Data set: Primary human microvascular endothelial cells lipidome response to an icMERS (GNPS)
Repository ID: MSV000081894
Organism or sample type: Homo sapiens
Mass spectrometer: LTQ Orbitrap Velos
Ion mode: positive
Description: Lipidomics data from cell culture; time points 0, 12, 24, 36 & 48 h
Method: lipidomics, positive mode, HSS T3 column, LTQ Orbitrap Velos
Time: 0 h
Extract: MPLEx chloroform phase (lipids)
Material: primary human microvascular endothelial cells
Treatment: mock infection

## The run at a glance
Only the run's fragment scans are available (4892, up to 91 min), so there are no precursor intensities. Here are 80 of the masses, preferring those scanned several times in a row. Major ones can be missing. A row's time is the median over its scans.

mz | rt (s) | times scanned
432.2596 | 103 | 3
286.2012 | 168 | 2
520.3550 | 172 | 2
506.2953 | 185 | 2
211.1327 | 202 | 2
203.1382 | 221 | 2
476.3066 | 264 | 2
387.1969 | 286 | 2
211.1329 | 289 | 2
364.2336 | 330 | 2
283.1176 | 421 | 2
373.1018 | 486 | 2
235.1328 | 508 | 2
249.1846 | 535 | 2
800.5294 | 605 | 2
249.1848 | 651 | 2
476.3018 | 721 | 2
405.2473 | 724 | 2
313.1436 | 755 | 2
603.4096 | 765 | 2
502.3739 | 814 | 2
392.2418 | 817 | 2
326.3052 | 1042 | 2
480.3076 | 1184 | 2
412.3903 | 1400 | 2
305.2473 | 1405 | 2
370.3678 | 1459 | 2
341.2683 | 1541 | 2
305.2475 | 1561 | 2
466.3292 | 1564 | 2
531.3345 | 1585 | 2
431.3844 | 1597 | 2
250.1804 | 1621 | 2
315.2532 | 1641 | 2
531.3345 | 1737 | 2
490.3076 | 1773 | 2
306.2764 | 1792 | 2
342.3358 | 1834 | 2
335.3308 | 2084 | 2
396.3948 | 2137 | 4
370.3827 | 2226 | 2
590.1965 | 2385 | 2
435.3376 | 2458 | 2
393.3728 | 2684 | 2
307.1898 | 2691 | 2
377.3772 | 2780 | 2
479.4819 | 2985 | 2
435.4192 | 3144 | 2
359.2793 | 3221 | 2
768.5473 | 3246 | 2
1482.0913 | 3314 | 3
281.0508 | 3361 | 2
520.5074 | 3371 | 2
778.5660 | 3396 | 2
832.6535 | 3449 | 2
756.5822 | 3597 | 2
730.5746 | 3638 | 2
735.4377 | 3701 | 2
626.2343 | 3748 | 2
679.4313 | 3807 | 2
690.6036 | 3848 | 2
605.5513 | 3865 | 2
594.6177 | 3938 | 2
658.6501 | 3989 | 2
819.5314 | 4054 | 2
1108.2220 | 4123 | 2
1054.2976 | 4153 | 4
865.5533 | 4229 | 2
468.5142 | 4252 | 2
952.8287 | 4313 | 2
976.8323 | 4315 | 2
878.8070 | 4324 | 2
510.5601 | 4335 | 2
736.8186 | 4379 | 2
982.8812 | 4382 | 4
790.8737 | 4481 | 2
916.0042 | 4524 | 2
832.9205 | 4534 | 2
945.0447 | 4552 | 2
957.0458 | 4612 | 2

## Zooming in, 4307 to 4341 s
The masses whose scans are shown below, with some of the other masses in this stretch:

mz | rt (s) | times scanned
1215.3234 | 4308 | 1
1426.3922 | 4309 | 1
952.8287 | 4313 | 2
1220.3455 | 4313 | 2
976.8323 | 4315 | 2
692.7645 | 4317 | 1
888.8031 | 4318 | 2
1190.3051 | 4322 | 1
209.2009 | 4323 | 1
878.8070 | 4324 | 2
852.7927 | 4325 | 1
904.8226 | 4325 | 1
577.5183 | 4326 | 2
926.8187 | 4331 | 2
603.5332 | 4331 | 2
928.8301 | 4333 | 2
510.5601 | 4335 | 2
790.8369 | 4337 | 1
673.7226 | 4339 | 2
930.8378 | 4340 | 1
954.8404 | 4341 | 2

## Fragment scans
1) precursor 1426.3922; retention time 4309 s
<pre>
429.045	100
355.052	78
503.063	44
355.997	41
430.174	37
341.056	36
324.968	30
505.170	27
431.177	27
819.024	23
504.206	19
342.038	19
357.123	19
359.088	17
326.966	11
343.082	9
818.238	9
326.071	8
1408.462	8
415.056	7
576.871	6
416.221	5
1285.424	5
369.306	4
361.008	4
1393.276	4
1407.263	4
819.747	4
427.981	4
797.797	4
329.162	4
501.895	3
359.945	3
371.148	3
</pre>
Reads as siloxane background ion. This scan alone may not settle the call. Estimated probability 0.93.

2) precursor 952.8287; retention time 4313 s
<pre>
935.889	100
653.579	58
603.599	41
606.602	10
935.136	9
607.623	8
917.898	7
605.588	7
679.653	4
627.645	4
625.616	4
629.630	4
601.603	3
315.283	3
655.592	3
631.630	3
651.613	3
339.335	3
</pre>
Tentative composition C61H110NO6+. This scan alone may not settle the call.

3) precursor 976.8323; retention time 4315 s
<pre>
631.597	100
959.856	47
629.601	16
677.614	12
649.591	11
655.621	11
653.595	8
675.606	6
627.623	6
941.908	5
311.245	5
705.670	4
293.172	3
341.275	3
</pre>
Ion formula C63H110NO6+; adduct and structure open. This scan alone may not settle the call.

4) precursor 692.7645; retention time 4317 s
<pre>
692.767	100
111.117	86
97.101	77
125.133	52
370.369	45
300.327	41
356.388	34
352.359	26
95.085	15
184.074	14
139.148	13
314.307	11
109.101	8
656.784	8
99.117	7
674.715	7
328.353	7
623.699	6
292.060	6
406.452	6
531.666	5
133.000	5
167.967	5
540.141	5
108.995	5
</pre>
Reads as inorganic or metal-containing ion. This scan alone may not settle the call. Estimated probability 0.78.

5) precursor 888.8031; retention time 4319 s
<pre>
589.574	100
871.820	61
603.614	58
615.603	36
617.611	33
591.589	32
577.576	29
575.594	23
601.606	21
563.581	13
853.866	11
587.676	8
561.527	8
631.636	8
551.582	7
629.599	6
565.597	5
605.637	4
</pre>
Ion formula C56H106NO6+; adduct and structure open. This scan alone may not settle the call.

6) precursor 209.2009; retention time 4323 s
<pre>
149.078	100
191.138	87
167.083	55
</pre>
Ion formula C13H25N2+; adduct and structure open. This scan alone may not settle the call. Much of the strong signal is not assigned to this ion.

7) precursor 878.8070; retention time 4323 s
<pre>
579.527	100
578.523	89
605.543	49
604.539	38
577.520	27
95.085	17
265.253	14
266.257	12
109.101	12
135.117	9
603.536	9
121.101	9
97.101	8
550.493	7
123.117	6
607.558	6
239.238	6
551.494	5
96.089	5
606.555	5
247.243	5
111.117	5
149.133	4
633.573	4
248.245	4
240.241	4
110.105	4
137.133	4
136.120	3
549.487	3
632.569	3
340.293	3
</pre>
By mass alone: 135.117 C10H15+, 123.117 C9H15+, 121.101 C9H13+, 109.101 C8H13+, 97.101 C7H13+, 95.085 C7H11+. No formula scored well. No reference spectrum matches.

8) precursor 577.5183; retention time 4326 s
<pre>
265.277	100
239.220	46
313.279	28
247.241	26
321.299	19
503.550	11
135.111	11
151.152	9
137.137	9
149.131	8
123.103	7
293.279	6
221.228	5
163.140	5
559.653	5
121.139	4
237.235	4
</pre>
Tentative composition C37H69O4+.

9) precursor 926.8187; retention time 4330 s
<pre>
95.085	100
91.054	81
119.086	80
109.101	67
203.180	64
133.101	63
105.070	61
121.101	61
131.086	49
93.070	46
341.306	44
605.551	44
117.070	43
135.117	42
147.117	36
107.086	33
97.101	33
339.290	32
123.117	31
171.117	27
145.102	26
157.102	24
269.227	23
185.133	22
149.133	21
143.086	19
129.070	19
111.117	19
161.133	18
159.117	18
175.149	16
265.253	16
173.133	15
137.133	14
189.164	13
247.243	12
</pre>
Likely formula C59H104O6 ([M+NH4]+, ion C59H108NO6+). This scan alone may not settle the call. Estimated probability 0.79.
Fragment ions:
605.551 C39H73O4+
341.306 C21H41O3+
339.290 C21H39O3+
269.227 C20H29+
265.253 C18H33O+
247.243 C18H31+
203.180 C15H23+
189.164 C14H21+
185.133 C14H17+
175.149 C13H19+
173.133 C13H17+
171.117 C13H15+
161.133 C12H17+
159.117 C12H15+
157.102 C12H13+
149.133 C11H17+
147.117 C11H15+
145.102 C11H13+
143.086 C11H11+
137.133 C10H17+
135.117 C10H15+
133.101 C10H13+
131.086 C10H11+
129.070 C10H9+
123.117 C9H15+
121.101 C9H13+
119.086 C9H11+
117.070 C9H9+
111.117 C8H15+
109.101 C8H13+
107.086 C8H11+
105.070 C8H9+
97.101 C7H13+
95.085 C7H11+
93.070 C7H9+
91.054 C7H7+

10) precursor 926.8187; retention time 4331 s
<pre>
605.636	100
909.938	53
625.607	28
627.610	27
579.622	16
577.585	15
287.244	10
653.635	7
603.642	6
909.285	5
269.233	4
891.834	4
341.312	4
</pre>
Tentative composition C59H108NO6+.

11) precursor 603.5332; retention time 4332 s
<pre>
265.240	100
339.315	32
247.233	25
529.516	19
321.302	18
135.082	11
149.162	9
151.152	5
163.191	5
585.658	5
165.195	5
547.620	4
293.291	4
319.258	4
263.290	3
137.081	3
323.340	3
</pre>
Tentative composition C39H71O4+. This scan alone may not settle the call. Much of the strong signal is not assigned to this ion.

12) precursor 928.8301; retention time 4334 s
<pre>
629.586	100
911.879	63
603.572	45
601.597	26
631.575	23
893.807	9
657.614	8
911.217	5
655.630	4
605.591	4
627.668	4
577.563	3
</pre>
Tentative composition C59H110NO6+. Estimated probability 0.81. Class: Glycerolipids.
Fragment ions:
629.586 C42H77O3+
603.572 C40H75O3+

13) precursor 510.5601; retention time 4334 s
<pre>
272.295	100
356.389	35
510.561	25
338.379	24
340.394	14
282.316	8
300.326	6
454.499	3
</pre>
Likely formula C34H72NO ([M]+, ion C34H72NO+). Estimated probability 0.77.
Fragment ions:
510.561 C34H72NO+ (precursor)
356.389 C23H50NO+
340.394 C23H50N+
338.379 C23H48N+
300.326 C19H42NO+
282.316 C19H40N+
272.295 C17H38NO+
Structure candidates for C34H72NO [M]+, most likely first:
0.14 CCCCCCCCCCCCCCCCC[N+](CCO)(CCCC)CCCCCCCCCCC (in silico)
0.86 none of these

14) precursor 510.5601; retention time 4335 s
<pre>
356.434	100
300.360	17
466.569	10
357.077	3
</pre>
Ion formula C34H72NO+; adduct and structure open. This scan alone may not settle the call. Much of the strong signal is not assigned to this ion.

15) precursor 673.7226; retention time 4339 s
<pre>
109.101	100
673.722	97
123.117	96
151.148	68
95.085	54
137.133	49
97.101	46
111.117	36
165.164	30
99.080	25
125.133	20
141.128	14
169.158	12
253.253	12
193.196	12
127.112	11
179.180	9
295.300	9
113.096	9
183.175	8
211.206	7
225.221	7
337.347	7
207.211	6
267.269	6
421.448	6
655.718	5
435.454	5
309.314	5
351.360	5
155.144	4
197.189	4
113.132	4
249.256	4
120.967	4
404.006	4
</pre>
Tentative formulas, best first: C47H93O+ 0.77. Top candidate: [M+H]+ of C47H92O. Assuming C47H93O+: assigned ions: 337.347 C23H45O+, 295.300 C20H39O+, 267.269 C18H35O+, 253.253 C17H33O+, 225.221 C15H29O+, 211.206 C14H27O+, 207.211 C15H27+, 193.196 C14H25+, 183.175 C12H23O+, 179.180 C13H23+, 169.158 C11H21O+, 165.164 C12H21+, 155.144 C10H19O+, 151.148 C11H19+, 141.128 C9H17O+, 137.133 C10H17+, 127.112 C8H15O+, 125.133 C9H17+, 123.117 C9H15+, 113.096 C7H13O+, 111.117 C8H15+, 109.101 C8H13+, 99.080 C6H11O+, 97.101 C7H13+, 95.085 C7H11+. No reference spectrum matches.

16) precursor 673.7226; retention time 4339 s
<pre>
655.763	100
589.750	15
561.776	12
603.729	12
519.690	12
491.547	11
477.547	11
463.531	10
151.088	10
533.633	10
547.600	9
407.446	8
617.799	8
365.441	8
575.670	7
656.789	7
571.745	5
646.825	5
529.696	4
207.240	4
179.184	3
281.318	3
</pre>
Reads as inorganic or metal-containing ion. Estimated probability 0.65.

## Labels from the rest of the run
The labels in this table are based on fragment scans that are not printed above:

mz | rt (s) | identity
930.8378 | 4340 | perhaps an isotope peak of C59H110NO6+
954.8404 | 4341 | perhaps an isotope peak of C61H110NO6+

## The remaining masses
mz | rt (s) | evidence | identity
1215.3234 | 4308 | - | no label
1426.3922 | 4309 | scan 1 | probably a siloxane background ion
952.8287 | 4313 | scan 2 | tentatively C61H110NO6+
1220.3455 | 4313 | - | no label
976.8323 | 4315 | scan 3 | probably C63H110NO6+
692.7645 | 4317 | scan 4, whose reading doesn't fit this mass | no label
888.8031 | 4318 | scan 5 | probably C56H106NO6+
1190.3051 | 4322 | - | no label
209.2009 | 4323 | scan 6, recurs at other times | probably C13H25N2+ (the spectrum may be mixed) (perhaps background, or a peak's tail)
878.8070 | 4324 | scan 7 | no label
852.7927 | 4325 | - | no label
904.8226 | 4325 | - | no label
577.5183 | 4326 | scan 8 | tentatively C37H69O4+
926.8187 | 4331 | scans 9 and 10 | probably C59H104O6 [M+NH4]+
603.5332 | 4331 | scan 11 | tentatively C39H71O4+ (the spectrum may be mixed)
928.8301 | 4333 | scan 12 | tentatively C59H110NO6+
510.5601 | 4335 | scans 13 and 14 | probably C34H72NO [M]+
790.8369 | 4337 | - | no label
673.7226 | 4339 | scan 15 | no label